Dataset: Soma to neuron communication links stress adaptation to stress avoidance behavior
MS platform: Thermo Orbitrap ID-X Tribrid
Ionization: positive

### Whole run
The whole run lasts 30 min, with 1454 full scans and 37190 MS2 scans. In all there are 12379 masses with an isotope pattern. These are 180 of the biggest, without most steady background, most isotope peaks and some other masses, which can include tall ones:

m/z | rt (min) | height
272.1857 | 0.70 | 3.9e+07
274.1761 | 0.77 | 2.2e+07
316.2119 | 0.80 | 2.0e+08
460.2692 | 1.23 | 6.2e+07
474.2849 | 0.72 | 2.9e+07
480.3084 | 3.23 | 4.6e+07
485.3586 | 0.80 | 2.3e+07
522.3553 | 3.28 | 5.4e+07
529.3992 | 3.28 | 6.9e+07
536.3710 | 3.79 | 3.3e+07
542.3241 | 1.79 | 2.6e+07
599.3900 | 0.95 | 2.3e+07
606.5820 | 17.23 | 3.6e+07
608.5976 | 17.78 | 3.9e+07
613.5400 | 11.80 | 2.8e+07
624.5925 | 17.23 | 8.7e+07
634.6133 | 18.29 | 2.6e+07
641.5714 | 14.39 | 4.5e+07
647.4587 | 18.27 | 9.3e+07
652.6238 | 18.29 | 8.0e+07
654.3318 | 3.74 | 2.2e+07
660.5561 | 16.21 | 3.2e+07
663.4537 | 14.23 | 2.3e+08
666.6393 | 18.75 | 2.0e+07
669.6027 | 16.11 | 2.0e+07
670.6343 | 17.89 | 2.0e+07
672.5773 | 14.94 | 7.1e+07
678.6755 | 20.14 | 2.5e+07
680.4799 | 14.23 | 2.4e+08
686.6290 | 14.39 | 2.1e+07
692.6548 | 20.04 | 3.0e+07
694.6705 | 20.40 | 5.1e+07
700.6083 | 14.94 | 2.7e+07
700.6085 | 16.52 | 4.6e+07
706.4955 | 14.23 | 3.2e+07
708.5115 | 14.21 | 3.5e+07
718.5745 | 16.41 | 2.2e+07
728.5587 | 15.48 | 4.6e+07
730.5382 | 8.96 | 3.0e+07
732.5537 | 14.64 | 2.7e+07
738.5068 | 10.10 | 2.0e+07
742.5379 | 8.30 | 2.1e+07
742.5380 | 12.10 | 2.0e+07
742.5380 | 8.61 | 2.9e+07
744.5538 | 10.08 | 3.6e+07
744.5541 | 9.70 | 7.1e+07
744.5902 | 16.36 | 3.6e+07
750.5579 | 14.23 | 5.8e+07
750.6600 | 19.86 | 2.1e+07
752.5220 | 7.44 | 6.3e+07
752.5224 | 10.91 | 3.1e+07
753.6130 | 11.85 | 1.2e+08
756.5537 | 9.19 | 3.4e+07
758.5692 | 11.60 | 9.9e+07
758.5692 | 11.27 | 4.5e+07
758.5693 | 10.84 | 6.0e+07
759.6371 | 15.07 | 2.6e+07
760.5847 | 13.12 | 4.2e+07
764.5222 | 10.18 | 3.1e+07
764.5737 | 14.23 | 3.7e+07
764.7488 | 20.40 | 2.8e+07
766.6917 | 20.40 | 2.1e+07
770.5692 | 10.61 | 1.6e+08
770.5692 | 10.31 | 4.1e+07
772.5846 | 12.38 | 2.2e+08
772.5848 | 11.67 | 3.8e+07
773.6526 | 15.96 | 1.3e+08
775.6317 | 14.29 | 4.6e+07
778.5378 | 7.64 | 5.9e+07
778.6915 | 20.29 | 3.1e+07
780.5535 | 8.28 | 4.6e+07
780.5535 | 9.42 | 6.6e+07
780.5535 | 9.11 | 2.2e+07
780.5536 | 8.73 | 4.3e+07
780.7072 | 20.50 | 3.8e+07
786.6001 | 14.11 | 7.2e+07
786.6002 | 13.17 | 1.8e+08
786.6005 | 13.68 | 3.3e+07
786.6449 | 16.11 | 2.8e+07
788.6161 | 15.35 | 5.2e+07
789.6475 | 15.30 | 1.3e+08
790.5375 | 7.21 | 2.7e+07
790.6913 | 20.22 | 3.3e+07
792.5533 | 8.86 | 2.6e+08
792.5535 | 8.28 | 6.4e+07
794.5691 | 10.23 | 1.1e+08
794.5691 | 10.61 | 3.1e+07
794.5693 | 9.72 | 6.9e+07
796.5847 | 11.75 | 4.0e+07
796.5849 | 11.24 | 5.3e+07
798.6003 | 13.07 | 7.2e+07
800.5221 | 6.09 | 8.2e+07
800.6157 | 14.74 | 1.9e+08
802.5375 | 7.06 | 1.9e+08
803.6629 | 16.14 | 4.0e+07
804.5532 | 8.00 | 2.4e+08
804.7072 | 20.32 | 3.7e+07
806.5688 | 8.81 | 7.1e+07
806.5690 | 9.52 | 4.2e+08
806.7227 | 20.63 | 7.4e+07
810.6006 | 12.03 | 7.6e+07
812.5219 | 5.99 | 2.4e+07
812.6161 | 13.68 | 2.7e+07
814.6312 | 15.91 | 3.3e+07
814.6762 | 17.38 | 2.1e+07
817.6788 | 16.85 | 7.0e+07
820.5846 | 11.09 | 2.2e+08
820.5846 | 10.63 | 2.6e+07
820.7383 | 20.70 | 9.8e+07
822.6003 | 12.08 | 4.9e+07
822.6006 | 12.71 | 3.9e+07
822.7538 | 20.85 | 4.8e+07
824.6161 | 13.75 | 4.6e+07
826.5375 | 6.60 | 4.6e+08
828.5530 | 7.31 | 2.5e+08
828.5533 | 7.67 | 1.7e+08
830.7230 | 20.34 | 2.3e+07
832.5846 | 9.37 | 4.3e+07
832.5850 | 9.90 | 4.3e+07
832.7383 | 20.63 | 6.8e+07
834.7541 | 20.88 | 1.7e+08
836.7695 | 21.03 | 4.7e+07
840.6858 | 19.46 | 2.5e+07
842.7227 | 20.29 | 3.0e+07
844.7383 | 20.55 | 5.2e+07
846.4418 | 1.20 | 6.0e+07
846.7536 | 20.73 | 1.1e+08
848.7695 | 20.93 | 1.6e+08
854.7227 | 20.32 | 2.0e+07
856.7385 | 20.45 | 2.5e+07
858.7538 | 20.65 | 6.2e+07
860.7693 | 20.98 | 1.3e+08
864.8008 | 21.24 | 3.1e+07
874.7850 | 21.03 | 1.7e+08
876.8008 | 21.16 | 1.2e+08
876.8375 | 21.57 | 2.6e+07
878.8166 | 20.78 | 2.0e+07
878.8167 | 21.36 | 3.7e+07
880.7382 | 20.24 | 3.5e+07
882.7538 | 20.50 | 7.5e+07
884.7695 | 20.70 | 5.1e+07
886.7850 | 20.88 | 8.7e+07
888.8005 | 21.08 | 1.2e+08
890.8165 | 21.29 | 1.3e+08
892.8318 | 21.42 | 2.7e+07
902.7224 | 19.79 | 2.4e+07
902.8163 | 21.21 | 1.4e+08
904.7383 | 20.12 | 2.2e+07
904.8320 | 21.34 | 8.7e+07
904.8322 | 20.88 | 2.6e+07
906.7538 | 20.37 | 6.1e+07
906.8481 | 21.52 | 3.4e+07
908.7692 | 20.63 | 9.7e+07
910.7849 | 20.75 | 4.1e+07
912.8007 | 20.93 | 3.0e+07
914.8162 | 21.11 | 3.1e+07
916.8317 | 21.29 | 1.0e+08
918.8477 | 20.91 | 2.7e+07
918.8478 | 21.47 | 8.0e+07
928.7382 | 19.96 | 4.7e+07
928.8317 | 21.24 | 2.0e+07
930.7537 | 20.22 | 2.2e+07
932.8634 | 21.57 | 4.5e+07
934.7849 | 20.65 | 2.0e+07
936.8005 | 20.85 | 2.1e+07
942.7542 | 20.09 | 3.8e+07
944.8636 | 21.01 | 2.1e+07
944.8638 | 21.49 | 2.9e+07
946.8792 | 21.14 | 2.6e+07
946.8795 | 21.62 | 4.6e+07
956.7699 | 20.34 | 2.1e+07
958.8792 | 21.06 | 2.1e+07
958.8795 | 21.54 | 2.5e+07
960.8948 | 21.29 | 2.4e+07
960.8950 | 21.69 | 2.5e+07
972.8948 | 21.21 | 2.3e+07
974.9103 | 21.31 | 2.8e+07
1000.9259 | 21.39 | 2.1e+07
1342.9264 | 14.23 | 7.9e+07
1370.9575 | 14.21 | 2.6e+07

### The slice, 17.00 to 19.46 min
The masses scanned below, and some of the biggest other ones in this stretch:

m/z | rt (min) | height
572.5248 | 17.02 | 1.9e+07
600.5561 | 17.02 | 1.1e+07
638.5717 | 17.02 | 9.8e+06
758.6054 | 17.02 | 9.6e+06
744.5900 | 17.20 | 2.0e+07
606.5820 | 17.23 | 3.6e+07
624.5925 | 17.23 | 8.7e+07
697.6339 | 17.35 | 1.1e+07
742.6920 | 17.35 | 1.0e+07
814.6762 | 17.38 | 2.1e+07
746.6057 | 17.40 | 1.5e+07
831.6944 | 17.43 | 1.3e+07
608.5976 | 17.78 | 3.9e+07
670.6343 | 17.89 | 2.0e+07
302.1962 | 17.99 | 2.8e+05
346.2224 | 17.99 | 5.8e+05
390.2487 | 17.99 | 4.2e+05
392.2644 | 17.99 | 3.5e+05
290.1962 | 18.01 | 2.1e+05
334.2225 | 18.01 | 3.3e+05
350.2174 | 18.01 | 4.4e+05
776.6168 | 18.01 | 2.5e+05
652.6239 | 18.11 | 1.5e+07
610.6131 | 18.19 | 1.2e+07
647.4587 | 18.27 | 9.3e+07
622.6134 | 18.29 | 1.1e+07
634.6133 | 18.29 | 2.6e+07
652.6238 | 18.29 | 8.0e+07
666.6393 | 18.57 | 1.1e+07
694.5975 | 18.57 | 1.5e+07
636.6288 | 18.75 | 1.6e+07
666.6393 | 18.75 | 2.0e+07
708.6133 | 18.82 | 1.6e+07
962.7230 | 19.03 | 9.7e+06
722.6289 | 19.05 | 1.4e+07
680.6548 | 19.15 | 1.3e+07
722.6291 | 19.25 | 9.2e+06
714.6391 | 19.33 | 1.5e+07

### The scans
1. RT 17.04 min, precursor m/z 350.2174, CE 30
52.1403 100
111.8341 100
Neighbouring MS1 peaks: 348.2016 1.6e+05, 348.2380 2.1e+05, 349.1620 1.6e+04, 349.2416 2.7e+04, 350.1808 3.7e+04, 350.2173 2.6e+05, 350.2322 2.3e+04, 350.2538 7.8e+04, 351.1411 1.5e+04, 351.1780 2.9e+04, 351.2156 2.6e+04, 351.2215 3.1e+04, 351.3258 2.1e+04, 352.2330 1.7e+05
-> Best ion formula, uncertain: C16H32NO7+. Another ion of the same compound would help confirm this. Some main peaks are unassigned, so the spectrum may be mixed.

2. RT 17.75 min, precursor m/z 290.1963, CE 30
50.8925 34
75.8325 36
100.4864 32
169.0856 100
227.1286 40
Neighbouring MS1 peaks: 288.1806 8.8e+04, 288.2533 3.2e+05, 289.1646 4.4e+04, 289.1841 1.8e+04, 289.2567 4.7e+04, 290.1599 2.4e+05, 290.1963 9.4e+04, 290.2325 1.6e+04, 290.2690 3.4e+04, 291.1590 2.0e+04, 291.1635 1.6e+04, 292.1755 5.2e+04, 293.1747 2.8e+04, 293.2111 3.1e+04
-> Best ion formula, uncertain: C14H28NO5+. A better scan would help confirm this. Some main peaks are unassigned, so the spectrum may be mixed. The spectrum may be mixed.

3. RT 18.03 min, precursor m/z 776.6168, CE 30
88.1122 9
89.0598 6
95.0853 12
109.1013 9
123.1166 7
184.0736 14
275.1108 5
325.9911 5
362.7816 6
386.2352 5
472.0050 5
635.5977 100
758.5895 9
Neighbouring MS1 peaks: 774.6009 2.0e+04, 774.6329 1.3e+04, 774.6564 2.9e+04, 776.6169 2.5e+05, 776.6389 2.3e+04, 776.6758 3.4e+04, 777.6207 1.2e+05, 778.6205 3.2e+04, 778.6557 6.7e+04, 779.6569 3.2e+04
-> Ion formula C43H87NO8P+; adduct and structure open. Estimated probability 0.98. Class: Glycerophospholipids.
Fragment ions:
635.5977: C41H79O4+
184.0736: C5H15NO4P+
123.1166: C9H15+
109.1013: C8H13+
95.0853: C7H11+
88.1122: C5H14N+

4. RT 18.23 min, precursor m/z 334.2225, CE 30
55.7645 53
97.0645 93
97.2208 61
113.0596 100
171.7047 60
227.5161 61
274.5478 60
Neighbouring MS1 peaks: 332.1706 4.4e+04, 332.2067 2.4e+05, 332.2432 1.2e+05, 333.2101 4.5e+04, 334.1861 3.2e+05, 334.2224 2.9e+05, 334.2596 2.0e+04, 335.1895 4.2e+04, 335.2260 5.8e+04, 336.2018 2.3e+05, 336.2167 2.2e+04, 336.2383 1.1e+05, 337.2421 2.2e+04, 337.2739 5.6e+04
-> Ion formula C16H32NO6+; adduct and structure open. A better scan would help confirm this. Some main peaks are unassigned, so the spectrum may be mixed. The spectrum may be mixed.

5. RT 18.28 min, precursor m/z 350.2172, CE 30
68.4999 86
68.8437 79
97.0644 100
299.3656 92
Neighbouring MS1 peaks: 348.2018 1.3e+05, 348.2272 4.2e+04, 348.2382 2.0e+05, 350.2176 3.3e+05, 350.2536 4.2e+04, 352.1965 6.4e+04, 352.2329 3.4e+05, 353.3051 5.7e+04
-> Ion formula C16H32NO7+; adduct and structure open. A better scan would help confirm this. Some main peaks are unassigned, so the spectrum may be mixed.

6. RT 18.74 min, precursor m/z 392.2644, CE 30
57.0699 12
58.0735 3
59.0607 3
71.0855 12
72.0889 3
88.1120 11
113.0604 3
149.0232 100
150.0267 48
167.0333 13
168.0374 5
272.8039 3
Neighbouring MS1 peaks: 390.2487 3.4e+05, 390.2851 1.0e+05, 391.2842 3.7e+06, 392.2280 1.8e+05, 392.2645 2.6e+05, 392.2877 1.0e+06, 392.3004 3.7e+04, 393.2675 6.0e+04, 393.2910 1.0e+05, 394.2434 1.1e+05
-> Best ion formula, uncertain: C19H38NO7+. Another ion of the same compound would help confirm this. Estimated probability 0.72. The spectrum may be mixed.
Fragment ions:
167.0333: C8H7O4+
149.0232: C8H5O3+
88.1120: C5H14N+
71.0855: C5H11+
57.0699: C4H9+

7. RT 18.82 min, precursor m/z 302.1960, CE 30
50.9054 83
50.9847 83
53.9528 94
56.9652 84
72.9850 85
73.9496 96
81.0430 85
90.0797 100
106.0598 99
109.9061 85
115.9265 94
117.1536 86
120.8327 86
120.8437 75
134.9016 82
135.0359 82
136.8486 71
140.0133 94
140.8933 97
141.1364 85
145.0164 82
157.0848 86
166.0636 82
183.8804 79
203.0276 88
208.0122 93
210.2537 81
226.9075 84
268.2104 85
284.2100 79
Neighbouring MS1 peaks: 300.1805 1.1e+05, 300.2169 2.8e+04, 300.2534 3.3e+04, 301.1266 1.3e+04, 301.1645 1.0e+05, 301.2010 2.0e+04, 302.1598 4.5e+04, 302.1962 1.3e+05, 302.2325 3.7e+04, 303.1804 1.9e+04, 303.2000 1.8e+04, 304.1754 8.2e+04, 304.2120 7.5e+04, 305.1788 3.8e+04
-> Best ion formula, uncertain: C15H28NO5+. A better scan would help confirm this. Some main peaks are unassigned, so the spectrum may be mixed.

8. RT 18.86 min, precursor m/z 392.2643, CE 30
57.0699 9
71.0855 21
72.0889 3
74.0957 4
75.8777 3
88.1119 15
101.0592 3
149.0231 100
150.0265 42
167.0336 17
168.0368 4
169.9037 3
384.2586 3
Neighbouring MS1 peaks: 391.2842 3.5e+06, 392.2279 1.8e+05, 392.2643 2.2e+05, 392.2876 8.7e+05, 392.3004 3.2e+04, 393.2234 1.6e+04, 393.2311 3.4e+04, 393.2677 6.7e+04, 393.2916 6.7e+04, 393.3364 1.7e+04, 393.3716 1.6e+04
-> Best ion formula, uncertain: C19H38NO7+. Another ion of the same compound would help confirm this. Estimated probability 0.70. The spectrum may be mixed.
Fragment ions:
167.0336: C8H7O4+
149.0231: C8H5O3+
88.1119: C5H14N+
71.0855: C5H11+
57.0699: C4H9+

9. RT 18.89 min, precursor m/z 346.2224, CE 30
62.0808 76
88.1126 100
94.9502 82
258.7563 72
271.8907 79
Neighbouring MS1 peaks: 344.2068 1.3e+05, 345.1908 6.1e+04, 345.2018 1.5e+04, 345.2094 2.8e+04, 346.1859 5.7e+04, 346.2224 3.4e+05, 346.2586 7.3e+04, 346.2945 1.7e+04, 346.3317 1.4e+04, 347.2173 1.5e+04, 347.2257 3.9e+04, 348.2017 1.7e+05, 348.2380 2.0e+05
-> Best ion formula, uncertain: C17H32NO6+. A better scan would help confirm this. Some main peaks are unassigned, so the spectrum may be mixed.

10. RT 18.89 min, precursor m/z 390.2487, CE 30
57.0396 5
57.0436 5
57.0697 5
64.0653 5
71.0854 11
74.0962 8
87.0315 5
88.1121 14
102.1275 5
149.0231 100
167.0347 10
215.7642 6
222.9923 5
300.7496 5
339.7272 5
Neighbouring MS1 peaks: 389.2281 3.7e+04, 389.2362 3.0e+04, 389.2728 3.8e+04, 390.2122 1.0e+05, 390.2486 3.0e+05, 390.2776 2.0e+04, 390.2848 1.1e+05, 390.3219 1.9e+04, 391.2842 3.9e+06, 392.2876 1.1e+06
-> Best ion formula, uncertain: C19H36NO7+. Another ion of the same compound would help confirm this. Estimated probability 0.68.
Fragment ions:
149.0231: C8H5O3+
102.1275: C6H16N+
88.1121: C5H14N+
74.0962: C4H12N+
71.0854: C5H11+
57.0697: C4H9+

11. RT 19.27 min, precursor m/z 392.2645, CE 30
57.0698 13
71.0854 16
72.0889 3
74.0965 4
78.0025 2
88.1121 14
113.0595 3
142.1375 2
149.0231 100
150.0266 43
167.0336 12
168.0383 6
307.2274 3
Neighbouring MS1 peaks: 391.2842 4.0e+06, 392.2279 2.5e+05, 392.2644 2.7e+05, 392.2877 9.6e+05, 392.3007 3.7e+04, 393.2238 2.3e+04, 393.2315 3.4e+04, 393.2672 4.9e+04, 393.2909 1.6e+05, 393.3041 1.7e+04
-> Best ion formula, uncertain: C19H38NO7+. Another ion of the same compound would help confirm this. Estimated probability 0.71. The spectrum may be mixed.
Fragment ions:
167.0336: C8H7O4+
149.0231: C8H5O3+
88.1121: C5H14N+
74.0965: C4H12N+
71.0854: C5H11+
57.0698: C4H9+

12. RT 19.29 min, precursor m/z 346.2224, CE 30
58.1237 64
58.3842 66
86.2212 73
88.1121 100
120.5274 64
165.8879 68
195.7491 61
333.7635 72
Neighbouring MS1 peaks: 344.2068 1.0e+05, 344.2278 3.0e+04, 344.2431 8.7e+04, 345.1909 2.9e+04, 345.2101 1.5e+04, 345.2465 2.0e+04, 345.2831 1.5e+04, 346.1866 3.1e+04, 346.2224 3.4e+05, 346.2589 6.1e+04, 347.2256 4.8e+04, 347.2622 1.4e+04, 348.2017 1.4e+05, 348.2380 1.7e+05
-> Best ion formula, uncertain: C17H32NO6+. A better scan would help confirm this. Some main peaks are unassigned, so the spectrum may be mixed.

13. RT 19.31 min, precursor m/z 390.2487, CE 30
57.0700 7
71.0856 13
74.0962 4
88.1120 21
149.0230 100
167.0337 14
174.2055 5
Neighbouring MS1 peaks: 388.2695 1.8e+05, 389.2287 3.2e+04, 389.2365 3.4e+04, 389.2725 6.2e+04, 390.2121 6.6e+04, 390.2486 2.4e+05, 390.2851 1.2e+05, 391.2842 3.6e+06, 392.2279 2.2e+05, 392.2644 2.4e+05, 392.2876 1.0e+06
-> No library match. No confident formula. Fragments with one fitting formula: 88.1120 C5H14N+, 71.0856 C5H11+, 57.0700 C4H9+.

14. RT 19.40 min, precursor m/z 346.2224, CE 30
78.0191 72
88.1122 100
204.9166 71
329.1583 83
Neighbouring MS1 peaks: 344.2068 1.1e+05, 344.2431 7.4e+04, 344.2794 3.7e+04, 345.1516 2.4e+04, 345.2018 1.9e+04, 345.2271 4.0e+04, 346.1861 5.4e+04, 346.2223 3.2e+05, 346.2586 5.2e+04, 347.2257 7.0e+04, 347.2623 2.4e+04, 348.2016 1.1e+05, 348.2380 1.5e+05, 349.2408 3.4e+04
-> Best ion formula, uncertain: C17H32NO6+. A better scan would help confirm this. Estimated probability 0.88.
Fragment ions:
88.1122: C5H14N+
78.0191: CH4NO3+
Candidates for C17H28O6 [M+NH4]+, with the chance of each:
0.21 CCCCCCCCCCC(C(=O)O)C1(C(=O)O)CCC(=O)O1
0.79 something else

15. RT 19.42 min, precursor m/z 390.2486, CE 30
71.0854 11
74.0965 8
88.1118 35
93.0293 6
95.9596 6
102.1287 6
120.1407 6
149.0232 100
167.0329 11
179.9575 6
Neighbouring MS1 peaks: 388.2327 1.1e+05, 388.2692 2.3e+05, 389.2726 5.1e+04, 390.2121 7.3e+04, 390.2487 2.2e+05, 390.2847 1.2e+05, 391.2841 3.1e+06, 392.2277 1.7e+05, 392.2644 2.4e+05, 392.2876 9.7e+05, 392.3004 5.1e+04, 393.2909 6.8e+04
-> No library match. No confident formula. Fragments with one fitting formula: 88.1118 C5H14N+, 74.0965 C4H12N+, 71.0854 C5H11+.

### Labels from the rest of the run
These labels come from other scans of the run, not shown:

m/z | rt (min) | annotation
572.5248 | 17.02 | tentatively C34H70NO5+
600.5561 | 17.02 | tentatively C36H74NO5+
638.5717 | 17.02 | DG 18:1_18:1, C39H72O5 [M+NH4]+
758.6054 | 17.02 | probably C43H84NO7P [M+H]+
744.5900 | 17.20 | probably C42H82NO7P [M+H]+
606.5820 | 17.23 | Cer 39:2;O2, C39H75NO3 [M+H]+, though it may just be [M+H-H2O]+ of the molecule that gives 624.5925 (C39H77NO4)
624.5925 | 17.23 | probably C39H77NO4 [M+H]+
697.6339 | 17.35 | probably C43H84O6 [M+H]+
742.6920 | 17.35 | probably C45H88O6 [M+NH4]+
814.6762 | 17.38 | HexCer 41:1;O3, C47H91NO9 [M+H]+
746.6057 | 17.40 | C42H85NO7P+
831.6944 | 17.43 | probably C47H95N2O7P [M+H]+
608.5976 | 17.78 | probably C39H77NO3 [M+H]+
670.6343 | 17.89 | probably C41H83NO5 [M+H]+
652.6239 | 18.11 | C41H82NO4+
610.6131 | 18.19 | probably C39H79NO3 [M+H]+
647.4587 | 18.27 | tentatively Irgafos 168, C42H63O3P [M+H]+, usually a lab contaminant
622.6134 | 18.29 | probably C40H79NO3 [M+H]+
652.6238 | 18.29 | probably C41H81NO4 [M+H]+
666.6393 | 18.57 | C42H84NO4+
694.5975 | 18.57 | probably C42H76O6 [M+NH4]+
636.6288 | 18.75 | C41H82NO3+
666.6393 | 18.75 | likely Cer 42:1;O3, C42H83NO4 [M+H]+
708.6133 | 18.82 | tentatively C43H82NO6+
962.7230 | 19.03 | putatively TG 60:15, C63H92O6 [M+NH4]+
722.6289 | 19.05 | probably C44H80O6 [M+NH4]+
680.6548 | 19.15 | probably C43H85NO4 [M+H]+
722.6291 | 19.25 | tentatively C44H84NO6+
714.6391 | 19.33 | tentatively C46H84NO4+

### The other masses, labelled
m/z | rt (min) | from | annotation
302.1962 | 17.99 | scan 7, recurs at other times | tentatively C15H28NO5+ (the spectrum may be mixed) (perhaps background, or a peak's tail)
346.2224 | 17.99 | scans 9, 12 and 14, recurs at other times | tentatively C17H32NO6+ (the spectrum may be mixed) (perhaps background, or a peak's tail)
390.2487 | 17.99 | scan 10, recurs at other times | tentatively C19H36NO7+ (perhaps background, or a peak's tail)
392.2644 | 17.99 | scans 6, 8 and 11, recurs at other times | tentatively C19H38NO7+ (the spectrum may be mixed) (perhaps background, or a peak's tail)
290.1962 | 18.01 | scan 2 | tentatively C14H28NO5+ (the spectrum may be mixed)
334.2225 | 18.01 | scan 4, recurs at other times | probably C16H32NO6+ (the spectrum may be mixed) (perhaps background, or a peak's tail)
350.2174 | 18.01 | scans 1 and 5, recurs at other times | tentatively C16H32NO7+ (the spectrum may be mixed) (perhaps background, or a peak's tail)
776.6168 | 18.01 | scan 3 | C43H87NO8P+
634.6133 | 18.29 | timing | probably [M+H-H2O]+ of the molecule that gives 652.6238 (C41H81NO4)

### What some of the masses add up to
- At 18.29 min, 2 masses probably come from one molecule, C41H81NO4: 652.6238 [M+H]+ and 634.6133 [M+H-H2O]+.